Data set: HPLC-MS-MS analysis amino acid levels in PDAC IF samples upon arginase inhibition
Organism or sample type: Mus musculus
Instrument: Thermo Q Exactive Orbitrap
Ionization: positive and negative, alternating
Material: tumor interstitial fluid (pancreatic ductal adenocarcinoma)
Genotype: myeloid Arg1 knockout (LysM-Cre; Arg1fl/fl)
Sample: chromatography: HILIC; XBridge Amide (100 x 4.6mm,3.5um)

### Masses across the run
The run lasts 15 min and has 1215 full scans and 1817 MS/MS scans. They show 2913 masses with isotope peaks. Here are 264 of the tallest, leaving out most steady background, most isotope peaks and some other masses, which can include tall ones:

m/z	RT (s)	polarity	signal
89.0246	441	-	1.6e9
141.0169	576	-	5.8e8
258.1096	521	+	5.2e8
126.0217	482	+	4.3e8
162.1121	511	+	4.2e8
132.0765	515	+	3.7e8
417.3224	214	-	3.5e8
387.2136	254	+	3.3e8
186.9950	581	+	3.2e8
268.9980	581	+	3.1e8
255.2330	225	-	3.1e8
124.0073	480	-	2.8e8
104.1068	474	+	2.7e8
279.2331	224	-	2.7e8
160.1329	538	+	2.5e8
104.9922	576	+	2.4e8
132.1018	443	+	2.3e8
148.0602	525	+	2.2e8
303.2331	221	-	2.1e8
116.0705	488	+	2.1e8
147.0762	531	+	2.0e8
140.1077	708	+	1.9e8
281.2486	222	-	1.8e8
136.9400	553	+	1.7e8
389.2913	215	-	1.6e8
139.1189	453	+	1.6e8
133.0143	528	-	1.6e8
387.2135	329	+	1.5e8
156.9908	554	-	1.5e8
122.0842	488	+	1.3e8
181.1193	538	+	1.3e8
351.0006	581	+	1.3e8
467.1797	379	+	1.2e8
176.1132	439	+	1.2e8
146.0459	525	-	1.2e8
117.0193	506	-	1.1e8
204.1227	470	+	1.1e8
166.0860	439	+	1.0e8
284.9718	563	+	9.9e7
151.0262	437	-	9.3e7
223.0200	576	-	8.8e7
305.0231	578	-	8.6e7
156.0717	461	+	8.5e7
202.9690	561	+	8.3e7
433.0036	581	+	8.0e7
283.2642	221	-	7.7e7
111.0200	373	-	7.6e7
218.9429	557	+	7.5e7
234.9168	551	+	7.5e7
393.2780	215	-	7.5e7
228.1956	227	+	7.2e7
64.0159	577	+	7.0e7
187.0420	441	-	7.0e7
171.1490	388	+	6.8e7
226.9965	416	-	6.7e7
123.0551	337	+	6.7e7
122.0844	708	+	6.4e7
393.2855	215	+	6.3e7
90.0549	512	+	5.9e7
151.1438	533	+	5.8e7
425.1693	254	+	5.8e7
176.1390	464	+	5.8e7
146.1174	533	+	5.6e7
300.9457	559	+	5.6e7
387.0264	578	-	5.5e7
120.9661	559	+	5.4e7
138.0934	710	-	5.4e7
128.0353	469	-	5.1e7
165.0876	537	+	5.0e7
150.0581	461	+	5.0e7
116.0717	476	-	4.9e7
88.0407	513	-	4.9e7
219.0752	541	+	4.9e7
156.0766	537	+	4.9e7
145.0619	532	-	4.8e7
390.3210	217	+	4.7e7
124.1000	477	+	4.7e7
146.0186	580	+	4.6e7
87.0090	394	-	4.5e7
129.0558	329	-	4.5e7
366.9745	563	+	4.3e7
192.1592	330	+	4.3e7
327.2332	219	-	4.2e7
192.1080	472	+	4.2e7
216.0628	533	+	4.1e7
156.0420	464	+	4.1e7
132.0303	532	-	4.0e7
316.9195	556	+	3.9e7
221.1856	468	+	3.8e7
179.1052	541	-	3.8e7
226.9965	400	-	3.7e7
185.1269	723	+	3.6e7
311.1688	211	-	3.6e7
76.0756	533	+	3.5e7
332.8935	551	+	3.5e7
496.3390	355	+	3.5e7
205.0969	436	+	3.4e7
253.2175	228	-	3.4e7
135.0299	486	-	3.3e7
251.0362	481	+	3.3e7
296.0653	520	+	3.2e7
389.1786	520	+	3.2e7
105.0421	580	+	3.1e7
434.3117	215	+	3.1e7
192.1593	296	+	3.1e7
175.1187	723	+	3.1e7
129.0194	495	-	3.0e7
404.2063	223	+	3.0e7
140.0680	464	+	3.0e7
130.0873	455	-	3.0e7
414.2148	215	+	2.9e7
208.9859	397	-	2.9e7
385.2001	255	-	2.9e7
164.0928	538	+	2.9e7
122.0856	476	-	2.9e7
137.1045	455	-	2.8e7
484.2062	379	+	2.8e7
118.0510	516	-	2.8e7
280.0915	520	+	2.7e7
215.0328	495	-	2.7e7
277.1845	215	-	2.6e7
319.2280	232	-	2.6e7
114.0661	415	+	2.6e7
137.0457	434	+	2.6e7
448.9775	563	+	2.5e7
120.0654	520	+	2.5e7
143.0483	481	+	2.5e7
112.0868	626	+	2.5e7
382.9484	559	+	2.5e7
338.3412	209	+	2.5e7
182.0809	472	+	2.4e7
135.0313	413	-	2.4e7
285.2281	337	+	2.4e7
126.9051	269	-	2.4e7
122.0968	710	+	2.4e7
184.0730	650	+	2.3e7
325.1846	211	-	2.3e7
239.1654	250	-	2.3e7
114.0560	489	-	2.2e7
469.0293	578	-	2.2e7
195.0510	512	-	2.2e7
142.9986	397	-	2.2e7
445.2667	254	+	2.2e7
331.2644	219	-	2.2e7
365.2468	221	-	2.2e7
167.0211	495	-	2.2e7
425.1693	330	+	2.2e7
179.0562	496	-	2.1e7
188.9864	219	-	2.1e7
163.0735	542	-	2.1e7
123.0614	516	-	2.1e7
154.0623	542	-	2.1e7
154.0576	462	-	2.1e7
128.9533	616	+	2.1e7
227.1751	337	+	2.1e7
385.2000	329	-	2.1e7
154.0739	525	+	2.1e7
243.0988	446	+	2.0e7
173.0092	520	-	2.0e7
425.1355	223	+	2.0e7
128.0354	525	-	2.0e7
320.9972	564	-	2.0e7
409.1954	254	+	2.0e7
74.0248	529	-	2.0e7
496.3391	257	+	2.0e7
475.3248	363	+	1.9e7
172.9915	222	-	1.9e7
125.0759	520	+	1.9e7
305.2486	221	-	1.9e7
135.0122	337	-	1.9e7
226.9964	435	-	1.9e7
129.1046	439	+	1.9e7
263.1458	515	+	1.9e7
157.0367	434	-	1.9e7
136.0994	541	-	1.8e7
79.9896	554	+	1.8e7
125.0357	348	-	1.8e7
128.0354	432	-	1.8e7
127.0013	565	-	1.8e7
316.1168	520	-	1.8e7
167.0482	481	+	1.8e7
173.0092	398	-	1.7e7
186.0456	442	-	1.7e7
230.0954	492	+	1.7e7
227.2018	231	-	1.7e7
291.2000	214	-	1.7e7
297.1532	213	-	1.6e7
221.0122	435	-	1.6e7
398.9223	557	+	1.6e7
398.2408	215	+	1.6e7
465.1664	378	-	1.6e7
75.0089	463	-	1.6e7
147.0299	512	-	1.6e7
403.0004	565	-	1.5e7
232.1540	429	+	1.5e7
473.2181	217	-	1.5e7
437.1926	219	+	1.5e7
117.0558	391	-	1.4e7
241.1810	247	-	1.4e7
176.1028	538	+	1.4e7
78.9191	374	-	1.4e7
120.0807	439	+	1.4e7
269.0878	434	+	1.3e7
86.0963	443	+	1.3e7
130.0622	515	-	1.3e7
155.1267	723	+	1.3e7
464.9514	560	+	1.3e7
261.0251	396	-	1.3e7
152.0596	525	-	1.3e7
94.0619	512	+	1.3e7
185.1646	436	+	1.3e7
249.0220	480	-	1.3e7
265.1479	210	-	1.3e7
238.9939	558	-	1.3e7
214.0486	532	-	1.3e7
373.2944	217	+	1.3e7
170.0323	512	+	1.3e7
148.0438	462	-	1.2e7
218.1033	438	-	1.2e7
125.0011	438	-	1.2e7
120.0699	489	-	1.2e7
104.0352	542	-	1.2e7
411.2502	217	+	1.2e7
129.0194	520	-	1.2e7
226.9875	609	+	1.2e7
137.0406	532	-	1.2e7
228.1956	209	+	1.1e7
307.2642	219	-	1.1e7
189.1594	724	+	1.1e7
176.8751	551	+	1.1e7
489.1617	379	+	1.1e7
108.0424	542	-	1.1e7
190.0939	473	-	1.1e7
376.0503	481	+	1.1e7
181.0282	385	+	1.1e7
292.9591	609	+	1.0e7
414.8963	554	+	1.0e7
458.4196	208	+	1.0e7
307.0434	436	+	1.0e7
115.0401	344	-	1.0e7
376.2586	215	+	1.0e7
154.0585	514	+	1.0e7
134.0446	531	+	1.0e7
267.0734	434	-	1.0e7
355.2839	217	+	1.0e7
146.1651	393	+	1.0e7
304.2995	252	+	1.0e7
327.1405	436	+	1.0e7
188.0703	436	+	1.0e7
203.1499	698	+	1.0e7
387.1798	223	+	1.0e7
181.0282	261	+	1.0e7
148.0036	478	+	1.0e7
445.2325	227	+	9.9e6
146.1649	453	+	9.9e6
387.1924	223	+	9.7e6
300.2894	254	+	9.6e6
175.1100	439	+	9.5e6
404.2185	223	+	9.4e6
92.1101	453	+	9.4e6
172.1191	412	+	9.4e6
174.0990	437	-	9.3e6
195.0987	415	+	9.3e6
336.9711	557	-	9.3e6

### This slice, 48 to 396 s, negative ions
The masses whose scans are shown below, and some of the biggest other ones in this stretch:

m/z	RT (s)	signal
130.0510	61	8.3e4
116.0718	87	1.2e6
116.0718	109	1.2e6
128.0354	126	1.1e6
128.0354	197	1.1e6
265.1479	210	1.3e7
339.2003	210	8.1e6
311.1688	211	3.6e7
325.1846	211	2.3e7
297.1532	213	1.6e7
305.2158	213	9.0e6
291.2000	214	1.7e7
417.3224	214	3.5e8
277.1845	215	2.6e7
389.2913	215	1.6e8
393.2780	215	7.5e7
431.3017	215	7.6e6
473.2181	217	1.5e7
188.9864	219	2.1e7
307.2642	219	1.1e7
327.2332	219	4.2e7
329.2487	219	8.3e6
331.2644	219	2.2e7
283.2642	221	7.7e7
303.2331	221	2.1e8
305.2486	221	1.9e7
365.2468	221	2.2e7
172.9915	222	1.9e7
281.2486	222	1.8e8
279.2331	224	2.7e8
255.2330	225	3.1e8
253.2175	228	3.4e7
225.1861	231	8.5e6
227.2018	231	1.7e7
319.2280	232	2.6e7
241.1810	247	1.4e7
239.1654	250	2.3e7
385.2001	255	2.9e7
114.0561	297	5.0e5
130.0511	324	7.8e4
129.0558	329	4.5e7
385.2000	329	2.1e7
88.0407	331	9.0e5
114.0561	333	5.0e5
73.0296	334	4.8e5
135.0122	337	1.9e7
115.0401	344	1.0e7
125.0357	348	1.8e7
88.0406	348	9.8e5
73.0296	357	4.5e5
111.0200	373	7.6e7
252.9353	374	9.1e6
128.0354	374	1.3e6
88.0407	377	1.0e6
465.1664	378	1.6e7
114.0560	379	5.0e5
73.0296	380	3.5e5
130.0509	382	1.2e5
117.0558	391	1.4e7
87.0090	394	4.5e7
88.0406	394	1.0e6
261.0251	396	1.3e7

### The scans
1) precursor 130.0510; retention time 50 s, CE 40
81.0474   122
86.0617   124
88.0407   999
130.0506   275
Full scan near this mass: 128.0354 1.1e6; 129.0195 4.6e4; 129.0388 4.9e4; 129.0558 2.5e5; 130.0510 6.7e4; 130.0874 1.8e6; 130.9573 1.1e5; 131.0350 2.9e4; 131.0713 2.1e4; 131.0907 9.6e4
Composition C5H8NO3-; not identified further.
Annotated peaks:
86.0617 C4H8NO- loss of CO2
88.0407 C3H6NO2- loss of C2H2O
130.0506 C5H8NO3- precursor

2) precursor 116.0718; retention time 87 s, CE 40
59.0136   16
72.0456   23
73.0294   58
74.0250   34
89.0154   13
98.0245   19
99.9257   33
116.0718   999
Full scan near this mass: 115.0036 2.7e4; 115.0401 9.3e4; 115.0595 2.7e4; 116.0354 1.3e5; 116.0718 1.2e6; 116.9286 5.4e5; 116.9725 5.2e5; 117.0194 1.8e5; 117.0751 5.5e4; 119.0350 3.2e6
Composition C5H10NO2-; not identified further. Class: Carboxylic acids and derivatives.
Annotated peaks:
59.0136 C2H3O2- loss of C3H7N
72.0456 C3H6NO- loss of C2H4O
73.0294 C3H5O2- loss of C2H5N
74.0250 C2H4NO2- loss of C3H6
116.0718 C5H10NO2- precursor

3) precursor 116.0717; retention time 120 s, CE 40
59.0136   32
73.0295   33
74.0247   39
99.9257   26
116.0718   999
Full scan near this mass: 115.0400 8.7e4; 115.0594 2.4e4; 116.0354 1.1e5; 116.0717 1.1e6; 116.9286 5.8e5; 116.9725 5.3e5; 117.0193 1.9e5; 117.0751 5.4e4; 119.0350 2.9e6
Composition C5H10NO2-; not identified further. Class: Carboxylic acids and derivatives.
Annotated peaks:
59.0136 C2H3O2- loss of C3H7N
73.0295 C3H5O2- loss of C2H5N
74.0247 C2H4NO2- loss of C3H6
116.0718 C5H10NO2- precursor

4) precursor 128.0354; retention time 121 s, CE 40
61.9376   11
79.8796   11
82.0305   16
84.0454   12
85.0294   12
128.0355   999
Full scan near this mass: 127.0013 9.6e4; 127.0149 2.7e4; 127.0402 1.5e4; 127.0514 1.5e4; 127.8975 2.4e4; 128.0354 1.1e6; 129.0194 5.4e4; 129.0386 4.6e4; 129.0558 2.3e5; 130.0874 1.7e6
Composition C5H6NO3-; not identified further.
Annotated peaks:
82.0305 C4H4NO- loss of CH2O2
84.0454 C4H6NO- loss of CO2
85.0294 C4H5O2- loss of HNCO
128.0355 C5H6NO3- precursor

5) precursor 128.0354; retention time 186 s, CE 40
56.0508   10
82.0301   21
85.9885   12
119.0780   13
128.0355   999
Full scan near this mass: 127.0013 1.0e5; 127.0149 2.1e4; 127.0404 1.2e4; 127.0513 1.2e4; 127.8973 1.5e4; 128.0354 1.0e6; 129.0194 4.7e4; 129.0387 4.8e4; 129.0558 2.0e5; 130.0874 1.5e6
Composition C5H6NO3-; not identified further.
Annotated peaks:
56.0508 C3H6N- loss of C2O3
82.0301 C4H4NO- loss of CH2O2
85.9885 C2NO3- loss of C3H6
128.0355 C5H6NO3- precursor

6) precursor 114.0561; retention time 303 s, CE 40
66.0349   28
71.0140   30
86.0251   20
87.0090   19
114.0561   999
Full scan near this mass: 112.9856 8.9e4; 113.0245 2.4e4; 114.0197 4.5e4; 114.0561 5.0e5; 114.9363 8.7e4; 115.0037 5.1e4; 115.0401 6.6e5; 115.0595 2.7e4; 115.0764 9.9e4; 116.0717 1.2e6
Ion C5H8NO2-, likely [M-H]- of C5H9NO2; structure open.
Annotated peaks:
66.0349 C4H4N- loss of CH4O2
71.0140 C3H3O2- loss of C2H5N
86.0251 C3H4NO2- loss of C2H4
114.0561 C5H8NO2- precursor
Candidates for C5H9NO2 [M-H]-, with the chance of each:
44% Proline, O=C(O)C1CCCN1
11% 4-methylazetidine-2-carboxylic acid, CC1CC(C(=O)O)N1
8% 3-aminocyclobutane-1-carboxylic acid, NC1CC(C(=O)O)C1
5% 1-methylazetidine-2-carboxylic acid, CN1CCC1C(=O)O
3% 2-(ethenylamino)propanoic acid, C=CNC(C)C(=O)O
29% not listed

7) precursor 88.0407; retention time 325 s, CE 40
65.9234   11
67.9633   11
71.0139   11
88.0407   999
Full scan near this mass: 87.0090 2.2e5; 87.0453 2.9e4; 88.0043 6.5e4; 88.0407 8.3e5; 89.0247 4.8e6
Tentative composition C3H6NO2-.

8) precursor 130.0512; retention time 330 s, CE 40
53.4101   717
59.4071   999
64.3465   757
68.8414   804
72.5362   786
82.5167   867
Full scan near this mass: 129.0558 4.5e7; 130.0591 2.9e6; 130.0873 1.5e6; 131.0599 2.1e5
Composition C5H8NO3-; not identified further. This scan alone may not settle the call. The spectrum may be mixed.

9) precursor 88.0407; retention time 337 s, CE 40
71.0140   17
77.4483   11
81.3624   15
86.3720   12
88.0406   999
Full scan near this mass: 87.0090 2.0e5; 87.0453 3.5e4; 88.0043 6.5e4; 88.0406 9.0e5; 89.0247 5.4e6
Tentative composition C3H6NO2-. May be an in-source fragment.

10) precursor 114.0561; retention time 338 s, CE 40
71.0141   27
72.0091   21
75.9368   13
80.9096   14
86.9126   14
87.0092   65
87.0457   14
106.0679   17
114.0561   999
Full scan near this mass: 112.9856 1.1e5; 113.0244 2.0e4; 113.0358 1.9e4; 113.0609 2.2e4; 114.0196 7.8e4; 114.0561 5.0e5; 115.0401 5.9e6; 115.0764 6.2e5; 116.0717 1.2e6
Composition C5H8NO2-; not identified further. This scan alone may not settle the call.

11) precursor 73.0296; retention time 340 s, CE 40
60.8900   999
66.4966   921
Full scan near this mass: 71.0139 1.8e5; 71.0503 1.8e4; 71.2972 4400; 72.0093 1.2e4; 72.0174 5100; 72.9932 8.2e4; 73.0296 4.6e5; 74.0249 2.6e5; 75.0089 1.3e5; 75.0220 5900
Tentative composition C3H5O2-. May be an in-source fragment. Some main peaks are unassigned, so the spectrum may be mixed.

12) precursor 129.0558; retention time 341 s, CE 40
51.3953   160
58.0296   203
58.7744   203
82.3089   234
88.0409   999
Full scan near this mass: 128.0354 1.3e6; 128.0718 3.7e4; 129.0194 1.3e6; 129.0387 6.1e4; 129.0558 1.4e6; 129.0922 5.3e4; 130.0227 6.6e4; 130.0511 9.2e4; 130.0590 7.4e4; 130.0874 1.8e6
Tentative composition C6H9O3-. This scan alone may not settle the call. Some main peaks are unassigned, so the spectrum may be mixed. The spectrum may be mixed.

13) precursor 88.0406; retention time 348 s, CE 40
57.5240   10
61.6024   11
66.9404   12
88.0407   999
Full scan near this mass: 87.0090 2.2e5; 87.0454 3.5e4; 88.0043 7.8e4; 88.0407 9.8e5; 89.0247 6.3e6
Tentative composition C3H6NO2-. May be an in-source fragment.

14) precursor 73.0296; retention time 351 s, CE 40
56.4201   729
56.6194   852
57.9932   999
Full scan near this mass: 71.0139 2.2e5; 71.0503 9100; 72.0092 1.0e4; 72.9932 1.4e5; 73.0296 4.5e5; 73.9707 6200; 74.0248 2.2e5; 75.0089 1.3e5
Composition C3H5O2-; not identified further. May be an in-source fragment. Some main peaks are unassigned, so the spectrum may be mixed.

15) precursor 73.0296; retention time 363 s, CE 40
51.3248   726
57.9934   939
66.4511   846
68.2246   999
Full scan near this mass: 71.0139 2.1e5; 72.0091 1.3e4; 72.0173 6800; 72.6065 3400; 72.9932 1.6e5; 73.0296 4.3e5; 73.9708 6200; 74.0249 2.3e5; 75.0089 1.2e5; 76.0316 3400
Tentative composition C3H5O2-. May be an in-source fragment. Some main peaks are unassigned, so the spectrum may be mixed.

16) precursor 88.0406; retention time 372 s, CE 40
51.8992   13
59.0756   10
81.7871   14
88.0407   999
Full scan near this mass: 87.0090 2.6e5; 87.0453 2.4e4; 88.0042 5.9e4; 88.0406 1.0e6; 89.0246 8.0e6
Tentative composition C3H6NO2-. This scan alone may not settle the call.

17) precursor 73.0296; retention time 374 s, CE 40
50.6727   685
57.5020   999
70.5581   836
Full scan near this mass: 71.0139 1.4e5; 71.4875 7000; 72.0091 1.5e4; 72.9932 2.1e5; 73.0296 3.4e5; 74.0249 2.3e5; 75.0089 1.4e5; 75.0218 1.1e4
Tentative composition C3H5O2-. May be an in-source fragment. Some main peaks are unassigned, so the spectrum may be mixed.

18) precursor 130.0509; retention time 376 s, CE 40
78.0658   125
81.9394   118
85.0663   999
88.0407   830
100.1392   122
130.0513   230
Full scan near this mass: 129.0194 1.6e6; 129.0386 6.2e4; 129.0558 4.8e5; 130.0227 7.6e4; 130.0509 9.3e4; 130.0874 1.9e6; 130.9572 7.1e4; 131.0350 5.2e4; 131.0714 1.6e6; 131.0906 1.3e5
Composition C5H8NO3-; not identified further. The spectrum may be mixed.

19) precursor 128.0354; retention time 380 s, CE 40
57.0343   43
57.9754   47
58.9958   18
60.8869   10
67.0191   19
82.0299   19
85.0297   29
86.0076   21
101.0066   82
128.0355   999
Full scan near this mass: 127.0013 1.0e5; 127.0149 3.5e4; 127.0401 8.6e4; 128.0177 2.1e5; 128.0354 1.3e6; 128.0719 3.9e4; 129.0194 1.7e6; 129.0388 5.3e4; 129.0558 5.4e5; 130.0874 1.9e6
Composition C5H6NO3-; not identified further.

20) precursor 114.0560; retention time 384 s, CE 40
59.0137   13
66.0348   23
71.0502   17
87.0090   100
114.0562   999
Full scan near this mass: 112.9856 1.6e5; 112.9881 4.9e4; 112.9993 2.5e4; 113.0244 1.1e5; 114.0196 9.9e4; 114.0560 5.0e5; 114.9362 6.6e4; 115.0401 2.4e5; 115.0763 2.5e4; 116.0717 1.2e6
Composition C5H8NO2-; not identified further.

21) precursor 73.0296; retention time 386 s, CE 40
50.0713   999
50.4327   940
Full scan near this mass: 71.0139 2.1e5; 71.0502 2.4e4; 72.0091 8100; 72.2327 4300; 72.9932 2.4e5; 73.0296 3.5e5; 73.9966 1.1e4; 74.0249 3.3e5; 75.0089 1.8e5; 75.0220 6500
Tentative composition C3H5O2-. May be an in-source fragment. Some main peaks are unassigned, so the spectrum may be mixed.

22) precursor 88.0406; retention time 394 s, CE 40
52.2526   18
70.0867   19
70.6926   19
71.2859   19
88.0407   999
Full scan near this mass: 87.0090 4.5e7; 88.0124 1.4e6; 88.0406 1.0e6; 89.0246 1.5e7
Tentative composition C3H6NO2-. This scan alone may not settle the call. The spectrum may be mixed.

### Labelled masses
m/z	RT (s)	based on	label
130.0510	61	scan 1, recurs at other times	C5H8NO3- (perhaps background, or a peak's tail)
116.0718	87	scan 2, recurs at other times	C5H10NO2- (perhaps background, or a peak's tail)
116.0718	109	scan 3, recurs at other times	C5H10NO2- (perhaps background, or a peak's tail)
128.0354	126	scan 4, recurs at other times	C5H6NO3- (perhaps background, or a peak's tail)
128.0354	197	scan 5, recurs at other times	C5H6NO3- (perhaps background, or a peak's tail)
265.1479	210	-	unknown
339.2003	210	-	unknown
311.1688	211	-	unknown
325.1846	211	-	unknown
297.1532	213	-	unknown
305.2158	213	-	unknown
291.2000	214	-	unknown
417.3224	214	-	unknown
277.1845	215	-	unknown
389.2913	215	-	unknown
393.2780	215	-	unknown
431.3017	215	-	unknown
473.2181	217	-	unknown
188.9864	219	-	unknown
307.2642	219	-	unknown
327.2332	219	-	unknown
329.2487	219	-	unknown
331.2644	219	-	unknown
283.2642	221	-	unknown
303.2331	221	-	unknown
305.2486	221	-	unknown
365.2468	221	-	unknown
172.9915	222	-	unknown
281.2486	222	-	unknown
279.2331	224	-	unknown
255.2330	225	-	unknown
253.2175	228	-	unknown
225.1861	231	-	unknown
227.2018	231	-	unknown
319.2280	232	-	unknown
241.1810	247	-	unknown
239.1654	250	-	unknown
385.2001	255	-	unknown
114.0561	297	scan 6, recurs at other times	probably C5H9NO2 [M-H]- (perhaps background, or a peak's tail)
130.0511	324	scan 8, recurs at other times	probably C5H8NO3- (the spectrum may be mixed) (perhaps background, or a peak's tail)
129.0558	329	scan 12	tentatively C6H9O3- (the spectrum may be mixed)
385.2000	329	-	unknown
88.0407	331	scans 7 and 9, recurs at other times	tentatively C3H6NO2- (perhaps background, or a peak's tail)
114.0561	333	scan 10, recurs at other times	probably C5H8NO2- (perhaps background, or a peak's tail)
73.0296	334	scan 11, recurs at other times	tentatively C3H5O2- (the spectrum may be mixed) (perhaps background, or a peak's tail)
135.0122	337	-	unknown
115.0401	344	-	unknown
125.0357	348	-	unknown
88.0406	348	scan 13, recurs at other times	tentatively C3H6NO2- (perhaps background, or a peak's tail)
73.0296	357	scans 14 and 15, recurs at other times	probably C3H5O2- (the spectrum may be mixed) (perhaps background, or a peak's tail)
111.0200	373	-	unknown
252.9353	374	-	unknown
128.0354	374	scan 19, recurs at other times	probably C5H6NO3- (perhaps background, or a peak's tail)
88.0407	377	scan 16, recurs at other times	tentatively C3H6NO2- (perhaps background, or a peak's tail)
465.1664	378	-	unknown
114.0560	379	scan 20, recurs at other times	probably C5H8NO2- (perhaps background, or a peak's tail)
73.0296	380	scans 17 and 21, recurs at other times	tentatively C3H5O2- (the spectrum may be mixed) (perhaps background, or a peak's tail)
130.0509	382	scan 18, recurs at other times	probably C5H8NO3- (the spectrum may be mixed) (perhaps background, or a peak's tail)
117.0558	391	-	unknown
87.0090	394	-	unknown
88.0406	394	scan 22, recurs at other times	tentatively C3H6NO2- (the spectrum may be mixed) (perhaps background, or a peak's tail)
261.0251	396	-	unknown